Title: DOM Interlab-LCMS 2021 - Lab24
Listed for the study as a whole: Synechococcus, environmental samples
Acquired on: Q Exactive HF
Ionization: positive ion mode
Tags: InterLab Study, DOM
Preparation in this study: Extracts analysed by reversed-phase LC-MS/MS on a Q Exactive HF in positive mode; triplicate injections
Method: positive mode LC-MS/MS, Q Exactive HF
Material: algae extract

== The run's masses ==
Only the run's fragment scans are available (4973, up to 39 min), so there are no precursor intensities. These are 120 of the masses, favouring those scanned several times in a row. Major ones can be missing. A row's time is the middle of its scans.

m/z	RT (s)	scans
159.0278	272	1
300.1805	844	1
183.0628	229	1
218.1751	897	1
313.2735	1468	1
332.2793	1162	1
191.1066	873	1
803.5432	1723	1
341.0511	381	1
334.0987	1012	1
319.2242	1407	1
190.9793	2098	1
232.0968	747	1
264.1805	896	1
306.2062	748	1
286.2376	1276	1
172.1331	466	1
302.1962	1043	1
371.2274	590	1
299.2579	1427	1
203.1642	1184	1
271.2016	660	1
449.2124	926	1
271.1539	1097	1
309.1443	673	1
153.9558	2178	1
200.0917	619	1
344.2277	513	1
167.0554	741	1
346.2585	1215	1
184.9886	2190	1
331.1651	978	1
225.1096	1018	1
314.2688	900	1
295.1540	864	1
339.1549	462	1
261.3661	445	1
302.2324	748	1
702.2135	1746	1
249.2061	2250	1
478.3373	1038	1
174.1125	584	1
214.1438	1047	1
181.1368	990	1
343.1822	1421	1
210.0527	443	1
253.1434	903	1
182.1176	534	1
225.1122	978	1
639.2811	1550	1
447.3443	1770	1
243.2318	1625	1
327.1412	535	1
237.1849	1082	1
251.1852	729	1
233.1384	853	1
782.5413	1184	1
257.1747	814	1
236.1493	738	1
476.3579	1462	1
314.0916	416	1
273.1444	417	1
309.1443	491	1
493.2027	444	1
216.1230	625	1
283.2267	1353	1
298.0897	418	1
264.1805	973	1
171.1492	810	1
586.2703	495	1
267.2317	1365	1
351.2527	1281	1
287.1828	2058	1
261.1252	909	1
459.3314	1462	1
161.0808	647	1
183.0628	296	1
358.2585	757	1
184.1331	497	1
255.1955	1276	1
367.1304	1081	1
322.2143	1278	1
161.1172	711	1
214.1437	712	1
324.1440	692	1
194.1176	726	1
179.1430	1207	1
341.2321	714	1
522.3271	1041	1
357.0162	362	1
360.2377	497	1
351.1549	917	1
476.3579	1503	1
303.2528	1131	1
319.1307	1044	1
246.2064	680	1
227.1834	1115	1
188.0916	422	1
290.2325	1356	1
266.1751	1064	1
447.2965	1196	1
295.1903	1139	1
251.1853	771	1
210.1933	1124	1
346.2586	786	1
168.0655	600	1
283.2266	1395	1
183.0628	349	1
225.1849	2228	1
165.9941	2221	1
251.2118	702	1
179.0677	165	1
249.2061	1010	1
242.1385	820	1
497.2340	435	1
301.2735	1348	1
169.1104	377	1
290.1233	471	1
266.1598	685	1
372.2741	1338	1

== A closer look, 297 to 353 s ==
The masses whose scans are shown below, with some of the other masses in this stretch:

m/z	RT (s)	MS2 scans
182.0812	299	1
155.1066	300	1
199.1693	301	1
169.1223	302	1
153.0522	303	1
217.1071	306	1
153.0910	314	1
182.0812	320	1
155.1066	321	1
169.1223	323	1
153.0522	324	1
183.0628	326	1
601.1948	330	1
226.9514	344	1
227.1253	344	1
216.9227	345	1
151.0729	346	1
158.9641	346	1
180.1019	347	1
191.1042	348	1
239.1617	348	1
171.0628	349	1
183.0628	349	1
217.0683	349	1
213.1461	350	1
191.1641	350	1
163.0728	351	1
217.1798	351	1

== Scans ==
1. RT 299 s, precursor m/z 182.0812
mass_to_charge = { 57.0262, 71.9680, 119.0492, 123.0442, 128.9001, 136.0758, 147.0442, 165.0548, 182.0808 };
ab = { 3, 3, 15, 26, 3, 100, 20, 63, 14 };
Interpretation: Tyrosine, C9H11NO3, [M+H]+, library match (level 2). SMILES NC(Cc1ccc(O)cc1)C(=O)O.
Peaks:
  119.0492 C8H7O+
  123.0442 C7H7O2+
  136.0758 C8H10NO+
  147.0442 C9H7O2+
  165.0548 C9H9O3+
  182.0808 precursor

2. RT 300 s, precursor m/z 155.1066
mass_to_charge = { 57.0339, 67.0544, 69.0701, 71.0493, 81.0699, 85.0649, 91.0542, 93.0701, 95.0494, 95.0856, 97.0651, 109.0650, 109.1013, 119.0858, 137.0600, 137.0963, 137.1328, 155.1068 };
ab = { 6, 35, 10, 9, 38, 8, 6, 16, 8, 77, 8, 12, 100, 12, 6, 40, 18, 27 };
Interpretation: C9H15O2+; most likely C9H14O2 as [M+H]+. No structure assigned.
Peaks:
  57.0339 C3H5O+
  67.0544 C5H7+
  69.0701 C5H9+
  71.0493 C4H7O+
  81.0699 C6H9+
  85.0649 C5H9O+
  91.0542 C7H7+
  93.0701 C7H9+
  95.0494 C6H7O+
  95.0856 C7H11+
  97.0651 C6H9O+
  109.0650 C7H9O+
  109.1013 C8H13+
  119.0858 C9H11+
  137.0963 C9H13O+
  155.1068 precursor
Chance of each structure for C9H14O2 [M+H]+:
  5-pent-1-enyloxolan-2-one, CCCC=CC1CCC(=O)O1, p=18%
  something else, p=82%

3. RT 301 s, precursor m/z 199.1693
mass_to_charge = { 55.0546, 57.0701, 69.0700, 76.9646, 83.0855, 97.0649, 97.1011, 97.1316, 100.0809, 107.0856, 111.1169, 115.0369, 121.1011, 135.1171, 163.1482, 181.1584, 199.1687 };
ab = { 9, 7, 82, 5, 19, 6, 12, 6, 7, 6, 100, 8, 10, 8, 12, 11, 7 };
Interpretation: Ion formula C12H23O2+; adduct and structure open.
Peaks:
  55.0546 C4H7+
  57.0701 C4H9+
  69.0700 C5H9+
  83.0855 C6H11+
  97.0649 C6H9O+
  97.1011 C7H13+
  107.0856 C8H11+
  111.1169 C8H15+
  135.1171 C10H15+
  163.1482 C12H19+
  181.1584 C12H21O+
  199.1687 precursor

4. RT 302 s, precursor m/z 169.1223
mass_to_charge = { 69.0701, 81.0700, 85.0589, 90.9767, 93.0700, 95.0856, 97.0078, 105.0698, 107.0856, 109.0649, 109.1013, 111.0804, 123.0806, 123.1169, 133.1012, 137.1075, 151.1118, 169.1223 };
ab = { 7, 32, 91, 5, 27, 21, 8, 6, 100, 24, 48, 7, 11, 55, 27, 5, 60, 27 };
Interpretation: C10H17O2+; most likely C10H16O2 as [M+H]+. No structure assigned.
Peaks:
  69.0701 C5H9+
  81.0700 C6H9+
  93.0700 C7H9+
  95.0856 C7H11+
  105.0698 C8H9+
  107.0856 C8H11+
  109.0649 C7H9O+
  109.1013 C8H13+
  111.0804 C7H11O+
  123.0806 C8H11O+
  123.1169 C9H15+
  133.1012 C10H13+
  151.1118 C10H15O+
  169.1223 precursor

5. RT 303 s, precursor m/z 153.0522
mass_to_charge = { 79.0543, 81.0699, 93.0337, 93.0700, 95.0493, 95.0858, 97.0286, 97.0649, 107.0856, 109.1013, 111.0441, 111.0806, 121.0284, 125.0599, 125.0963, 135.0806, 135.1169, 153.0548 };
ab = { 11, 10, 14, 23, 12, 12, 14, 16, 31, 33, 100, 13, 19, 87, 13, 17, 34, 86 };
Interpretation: Ion formula C8H9O3+; adduct and structure open.
Peaks:
  79.0543 C6H7+
  81.0699 C6H9+
  93.0337 C6H5O+
  95.0493 C6H7O+
  97.0286 C5H5O2+
  97.0649 C6H9O+
  111.0441 C6H7O2+
  121.0284 C7H5O2+
  125.0599 C7H9O2+
  153.0548 precursor

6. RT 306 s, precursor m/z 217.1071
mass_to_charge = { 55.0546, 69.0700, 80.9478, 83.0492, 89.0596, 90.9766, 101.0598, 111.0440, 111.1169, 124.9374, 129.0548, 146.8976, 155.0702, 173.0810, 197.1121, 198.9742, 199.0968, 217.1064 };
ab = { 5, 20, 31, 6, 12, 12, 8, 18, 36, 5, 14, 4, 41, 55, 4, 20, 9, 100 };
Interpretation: C10H17O5+; most likely C10H16O5 as [M+H]+. No structure assigned.
Peaks:
  55.0546 C4H7+
  69.0700 C5H9+
  83.0492 C5H7O+
  89.0596 C4H9O2+
  101.0598 C5H9O2+
  111.0440 C6H7O2+
  111.1169 C8H15+
  129.0548 C6H9O3+
  155.0702 C8H11O3+
  173.0810 C8H13O4+
  199.0968 C10H15O4+
  217.1064 precursor
Chance of each structure:
  Lactone G (AA-DEG), O=C1CCCCC(=O)OCCOCCO1 as [M+H]+, p=48%
  bis(2-hydroxyethyl) hexanedioate, O=C(CCCCC(=O)OCCO)OCCO as [M+H-H2O]+, p=8%
  something else, p=44%

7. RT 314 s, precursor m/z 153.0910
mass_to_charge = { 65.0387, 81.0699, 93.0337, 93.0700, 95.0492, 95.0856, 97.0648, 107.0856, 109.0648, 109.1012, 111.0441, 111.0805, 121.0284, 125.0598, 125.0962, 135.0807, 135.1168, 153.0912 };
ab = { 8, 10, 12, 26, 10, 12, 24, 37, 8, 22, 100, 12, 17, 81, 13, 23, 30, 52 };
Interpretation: Ion formula C9H13O2+; adduct and structure open.
Peaks:
  65.0387 C5H5+
  81.0699 C6H9+
  93.0337 C6H5O+
  93.0700 C7H9+
  95.0492 C6H7O+
  95.0856 C7H11+
  97.0648 C6H9O+
  107.0856 C8H11+
  109.0648 C7H9O+
  109.1012 C8H13+
  111.0441 C6H7O2+
  111.0805 C7H11O+
  125.0598 C7H9O2+
  125.0962 C8H13O+
  135.0807 C9H11O+
  153.0912 precursor

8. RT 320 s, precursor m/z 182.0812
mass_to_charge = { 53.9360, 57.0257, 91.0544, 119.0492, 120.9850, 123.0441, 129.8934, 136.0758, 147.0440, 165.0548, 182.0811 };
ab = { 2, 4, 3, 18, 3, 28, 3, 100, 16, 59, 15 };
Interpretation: Putatively Tyrosine (C9H11NO3, [M+H]+): NC(Cc1ccc(O)cc1)C(=O)O.
Peaks:
  91.0544 C7H7+
  119.0492 C8H7O+
  123.0441 C7H7O2+
  136.0758 C8H10NO+
  147.0440 C9H7O2+
  165.0548 C9H9O3+
  182.0811 precursor

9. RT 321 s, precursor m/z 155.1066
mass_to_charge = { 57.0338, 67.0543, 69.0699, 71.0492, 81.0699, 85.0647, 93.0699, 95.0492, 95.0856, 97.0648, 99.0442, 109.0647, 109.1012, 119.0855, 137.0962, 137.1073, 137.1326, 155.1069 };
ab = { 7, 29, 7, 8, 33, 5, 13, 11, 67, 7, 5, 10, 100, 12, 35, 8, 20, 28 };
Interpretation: C9H15O2+; most likely C9H14O2 as [M+H]+. No structure assigned.
Peaks:
  57.0338 C3H5O+
  67.0543 C5H7+
  69.0699 C5H9+
  71.0492 C4H7O+
  81.0699 C6H9+
  85.0647 C5H9O+
  93.0699 C7H9+
  95.0492 C6H7O+
  95.0856 C7H11+
  97.0648 C6H9O+
  99.0442 C5H7O2+
  109.0647 C7H9O+
  109.1012 C8H13+
  119.0855 C9H11+
  137.0962 C9H13O+
  155.1069 precursor
Chance of each structure for C9H14O2 [M+H]+:
  5-pent-1-enyloxolan-2-one, CCCC=CC1CCC(=O)O1, p=18%
  something else, p=82%

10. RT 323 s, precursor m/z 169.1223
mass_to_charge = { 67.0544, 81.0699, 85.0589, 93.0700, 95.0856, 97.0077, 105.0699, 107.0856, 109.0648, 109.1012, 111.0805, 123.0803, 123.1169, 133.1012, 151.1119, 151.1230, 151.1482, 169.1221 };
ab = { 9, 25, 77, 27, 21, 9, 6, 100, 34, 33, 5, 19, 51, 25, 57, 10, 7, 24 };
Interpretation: C10H17O2+; most likely C10H16O2 as [M+H]+. No structure assigned.
Peaks:
  67.0544 C5H7+
  81.0699 C6H9+
  93.0700 C7H9+
  95.0856 C7H11+
  105.0699 C8H9+
  107.0856 C8H11+
  109.0648 C7H9O+
  109.1012 C8H13+
  111.0805 C7H11O+
  123.0803 C8H11O+
  123.1169 C9H15+
  133.1012 C10H13+
  151.1119 C10H15O+
  169.1221 precursor

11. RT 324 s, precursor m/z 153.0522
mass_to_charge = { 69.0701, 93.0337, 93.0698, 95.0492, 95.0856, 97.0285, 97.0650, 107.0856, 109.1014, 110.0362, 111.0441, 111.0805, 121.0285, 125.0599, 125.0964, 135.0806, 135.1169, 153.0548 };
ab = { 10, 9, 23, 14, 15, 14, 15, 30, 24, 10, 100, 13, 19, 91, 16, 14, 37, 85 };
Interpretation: Ion formula C8H9O3+; adduct and structure open.
Peaks:
  69.0701 C5H9+
  93.0337 C6H5O+
  95.0492 C6H7O+
  97.0285 C5H5O2+
  97.0650 C6H9O+
  110.0362 C6H6O2+•
  111.0441 C6H7O2+
  121.0285 C7H5O2+
  125.0599 C7H9O2+
  153.0548 precursor

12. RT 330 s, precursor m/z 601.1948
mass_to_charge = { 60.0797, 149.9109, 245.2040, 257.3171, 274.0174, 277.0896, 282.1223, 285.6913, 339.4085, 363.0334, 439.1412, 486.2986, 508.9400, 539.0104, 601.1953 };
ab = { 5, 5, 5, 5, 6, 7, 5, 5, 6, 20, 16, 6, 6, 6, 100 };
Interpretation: C21H38NaO18+; most likely C21H38O18 as [M+Na]+. No structure assigned.

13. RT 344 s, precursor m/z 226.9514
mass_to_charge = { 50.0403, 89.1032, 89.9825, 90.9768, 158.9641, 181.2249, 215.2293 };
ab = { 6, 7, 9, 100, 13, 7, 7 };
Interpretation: Reads as salt cluster ion.

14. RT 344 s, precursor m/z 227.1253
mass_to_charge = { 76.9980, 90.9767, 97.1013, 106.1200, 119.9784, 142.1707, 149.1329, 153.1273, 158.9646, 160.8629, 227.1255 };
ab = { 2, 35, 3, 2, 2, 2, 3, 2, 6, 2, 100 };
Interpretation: Tentative composition C10H20NaO4+. This scan alone may not settle the call.

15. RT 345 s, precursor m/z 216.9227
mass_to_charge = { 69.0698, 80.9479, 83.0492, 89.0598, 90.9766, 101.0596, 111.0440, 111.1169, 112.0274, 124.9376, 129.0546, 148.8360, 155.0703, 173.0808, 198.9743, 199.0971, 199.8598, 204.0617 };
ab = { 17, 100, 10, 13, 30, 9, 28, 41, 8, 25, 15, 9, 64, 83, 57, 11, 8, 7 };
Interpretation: Reads as salt cluster ion (C2H2O4ClNa4+).

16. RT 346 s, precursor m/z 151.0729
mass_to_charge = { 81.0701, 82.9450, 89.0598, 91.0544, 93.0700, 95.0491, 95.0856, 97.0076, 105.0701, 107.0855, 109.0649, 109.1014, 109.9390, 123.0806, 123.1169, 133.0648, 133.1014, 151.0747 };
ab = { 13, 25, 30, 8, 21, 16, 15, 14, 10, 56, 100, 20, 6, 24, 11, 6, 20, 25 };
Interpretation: C9H11O2+; most likely C9H10O2 as [M+H]+. No structure assigned.
Peaks:
  81.0701 C6H9+
  91.0544 C7H7+
  93.0700 C7H9+
  95.0491 C6H7O+
  95.0856 C7H11+
  105.0701 C8H9+
  107.0855 C8H11+
  109.0649 C7H9O+
  123.0806 C8H11O+
  133.0648 C9H9O+
  151.0747 precursor

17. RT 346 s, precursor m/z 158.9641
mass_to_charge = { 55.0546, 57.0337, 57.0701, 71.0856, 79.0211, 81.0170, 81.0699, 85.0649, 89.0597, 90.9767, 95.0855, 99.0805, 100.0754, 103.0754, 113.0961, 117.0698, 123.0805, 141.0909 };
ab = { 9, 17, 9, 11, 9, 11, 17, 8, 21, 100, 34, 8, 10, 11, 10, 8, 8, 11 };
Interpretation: No annotation.

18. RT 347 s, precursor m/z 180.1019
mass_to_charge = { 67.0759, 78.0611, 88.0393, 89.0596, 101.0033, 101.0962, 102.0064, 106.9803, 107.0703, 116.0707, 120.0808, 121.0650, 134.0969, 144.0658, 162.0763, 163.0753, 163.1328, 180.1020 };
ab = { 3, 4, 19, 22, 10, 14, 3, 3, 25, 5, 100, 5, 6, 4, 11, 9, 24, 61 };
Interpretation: Tentatively Methyl l-phenylalaninate, COC(=O)C(N)Cc1ccccc1 or a related isomer (C10H13NO2, [M+H]+).
Peaks:
  88.0393 C3H6NO2+
  116.0707 C5H10NO2+
  120.0808 C8H10N+
  121.0650 C8H9O+
  134.0969 C9H12N+
  163.0753 C10H11O2+
  180.1020 precursor
Chance of each structure for C10H13NO2 [M+H]+:
  Methyl l-phenylalaninate, COC(=O)C(N)Cc1ccccc1, p=35%
  something else, p=65%

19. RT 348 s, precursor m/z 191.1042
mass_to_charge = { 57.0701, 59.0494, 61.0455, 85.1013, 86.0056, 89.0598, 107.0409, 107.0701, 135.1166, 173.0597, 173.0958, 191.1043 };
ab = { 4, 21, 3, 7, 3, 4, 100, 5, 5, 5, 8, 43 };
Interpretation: Tentative composition C10H16NaO2+. This scan alone may not settle the call. Much of the strong signal is not assigned to this ion.

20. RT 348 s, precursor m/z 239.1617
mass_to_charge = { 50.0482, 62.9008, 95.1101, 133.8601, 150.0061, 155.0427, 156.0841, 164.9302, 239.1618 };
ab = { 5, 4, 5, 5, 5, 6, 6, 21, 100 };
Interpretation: Tentative composition C12H24NaO3+. This ion alone may not settle the call.

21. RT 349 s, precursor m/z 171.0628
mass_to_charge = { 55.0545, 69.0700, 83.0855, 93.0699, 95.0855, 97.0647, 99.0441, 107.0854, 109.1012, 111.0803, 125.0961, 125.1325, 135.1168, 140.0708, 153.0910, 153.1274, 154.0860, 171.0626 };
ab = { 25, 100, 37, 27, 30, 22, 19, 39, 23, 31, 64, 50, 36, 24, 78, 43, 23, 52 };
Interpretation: C6H12NaO4+; most likely C6H12O4 as [M+Na]+. No structure assigned.

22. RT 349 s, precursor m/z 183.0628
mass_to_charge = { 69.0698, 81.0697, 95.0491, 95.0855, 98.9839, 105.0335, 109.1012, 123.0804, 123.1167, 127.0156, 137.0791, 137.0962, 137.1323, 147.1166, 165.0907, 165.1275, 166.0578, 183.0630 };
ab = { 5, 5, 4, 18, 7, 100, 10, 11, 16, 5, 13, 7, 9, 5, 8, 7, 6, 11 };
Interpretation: Tentative composition C7H12NaO4+.
Peaks:
  69.0698 C5H9+
  81.0697 C6H9+
  95.0491 C6H7O+
  105.0335 C7H5O+
  183.0630 precursor
Chance of each structure for C7H12O4 [M+Na]+:
  3,3-Dimethylglutaric acid, CC(C)(CC(=O)O)CC(=O)O, p=8%
  2,2-dimethylglutaric acid, CC(C)(CCC(=O)O)C(=O)O, p=6%
  something else, p=86%

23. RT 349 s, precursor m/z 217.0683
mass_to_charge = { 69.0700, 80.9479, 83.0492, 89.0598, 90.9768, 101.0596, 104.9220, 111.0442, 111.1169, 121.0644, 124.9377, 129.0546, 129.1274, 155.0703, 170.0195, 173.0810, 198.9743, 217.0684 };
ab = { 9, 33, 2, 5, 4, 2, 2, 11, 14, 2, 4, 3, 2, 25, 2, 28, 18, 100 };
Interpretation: Tentative composition C7H14NaO6+. Possibly formed in the source.

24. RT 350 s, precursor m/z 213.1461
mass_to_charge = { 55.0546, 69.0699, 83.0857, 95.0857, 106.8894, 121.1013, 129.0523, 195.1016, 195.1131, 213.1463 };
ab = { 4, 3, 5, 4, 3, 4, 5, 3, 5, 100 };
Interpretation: C10H22NaO3+; most likely C10H22O3 as [M+Na]+. No structure assigned. This ion alone may not settle the call.
Peaks:
  55.0546 C4H7+
  69.0699 C5H9+
  83.0857 C6H11+
  95.0857 C7H11+
  129.0523 C4H10NaO3+
  213.1463 precursor

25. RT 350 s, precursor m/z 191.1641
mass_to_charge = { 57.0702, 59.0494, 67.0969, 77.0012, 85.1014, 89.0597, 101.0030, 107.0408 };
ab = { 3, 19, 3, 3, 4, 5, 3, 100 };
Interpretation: Tentative composition C10H23O3+. Much of the strong signal is not assigned to this ion.

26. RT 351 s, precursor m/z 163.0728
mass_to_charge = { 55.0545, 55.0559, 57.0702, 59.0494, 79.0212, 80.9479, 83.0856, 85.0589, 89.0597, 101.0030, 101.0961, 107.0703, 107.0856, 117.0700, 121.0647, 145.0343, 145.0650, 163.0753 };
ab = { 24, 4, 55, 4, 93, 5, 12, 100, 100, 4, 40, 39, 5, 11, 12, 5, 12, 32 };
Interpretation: C10H11O2+; most likely C10H10O2 as [M+H]+. No structure assigned.

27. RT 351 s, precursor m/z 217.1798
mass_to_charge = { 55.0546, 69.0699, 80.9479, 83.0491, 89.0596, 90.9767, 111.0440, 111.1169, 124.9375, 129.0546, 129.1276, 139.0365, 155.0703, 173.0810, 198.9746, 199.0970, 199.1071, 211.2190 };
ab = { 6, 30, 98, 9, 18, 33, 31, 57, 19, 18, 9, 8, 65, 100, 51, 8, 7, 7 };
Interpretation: Tentative composition C12H25O3+.

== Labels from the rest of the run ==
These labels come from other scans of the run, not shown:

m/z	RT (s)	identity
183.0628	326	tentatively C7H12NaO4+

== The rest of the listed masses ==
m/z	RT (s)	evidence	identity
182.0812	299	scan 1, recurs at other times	putatively Tyrosine, C9H11NO3 [M+H]+ (perhaps background, or a peak's tail)
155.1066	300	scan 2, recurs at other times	probably C9H14O2 [M+H]+ (perhaps background, or a peak's tail)
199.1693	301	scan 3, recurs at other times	C12H23O2+ (perhaps background, or a peak's tail)
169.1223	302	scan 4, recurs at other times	probably C10H16O2 [M+H]+ (perhaps background, or a peak's tail)
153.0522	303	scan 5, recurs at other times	C8H9O3+ (perhaps background, or a peak's tail)
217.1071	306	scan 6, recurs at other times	probably C10H16O5 [M+H]+ (perhaps background, or a peak's tail)
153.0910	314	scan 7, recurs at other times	C9H13O2+ (perhaps background, or a peak's tail)
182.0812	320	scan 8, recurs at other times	putatively Tyrosine, C9H11NO3 [M+H]+ (perhaps background, or a peak's tail)
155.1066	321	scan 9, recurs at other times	probably C9H14O2 [M+H]+ (perhaps background, or a peak's tail)
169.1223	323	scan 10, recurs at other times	probably C10H16O2 [M+H]+ (perhaps background, or a peak's tail)
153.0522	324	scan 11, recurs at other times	C8H9O3+ (perhaps background, or a peak's tail)
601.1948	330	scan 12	probably C21H38O18 [M+Na]+
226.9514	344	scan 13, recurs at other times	probably a salt cluster ion (perhaps background, or a peak's tail)
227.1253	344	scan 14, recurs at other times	tentatively C10H20NaO4+ (perhaps background, or a peak's tail)
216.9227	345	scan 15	probably a salt cluster ion
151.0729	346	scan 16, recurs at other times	probably C9H10O2 [M+H]+ (perhaps background, or a peak's tail)
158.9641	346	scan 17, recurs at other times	no label (perhaps background, or a peak's tail)
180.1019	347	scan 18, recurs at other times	tentatively Methyl l-phenylalaninate or an isomer, C10H13NO2 [M+H]+ (perhaps background, or a peak's tail)
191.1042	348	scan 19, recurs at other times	tentatively C10H16NaO2+ (the spectrum may be mixed) (perhaps background, or a peak's tail)
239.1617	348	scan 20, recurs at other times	tentatively C12H24NaO3+ (perhaps background, or a peak's tail)
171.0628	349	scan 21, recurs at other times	probably C6H12O4 [M+Na]+ (perhaps background, or a peak's tail)
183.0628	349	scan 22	tentatively C7H12NaO4+
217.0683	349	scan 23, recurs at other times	tentatively C7H14NaO6+ (perhaps background, or a peak's tail)
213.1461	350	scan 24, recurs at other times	probably C10H22O3 [M+Na]+ (perhaps background, or a peak's tail)
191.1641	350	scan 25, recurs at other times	tentatively C10H23O3+ (the spectrum may be mixed) (perhaps background, or a peak's tail)
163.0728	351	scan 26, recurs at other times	probably C10H10O2 [M+H]+ (perhaps background, or a peak's tail)
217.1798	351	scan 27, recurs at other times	tentatively C12H25O3+ (perhaps background, or a peak's tail)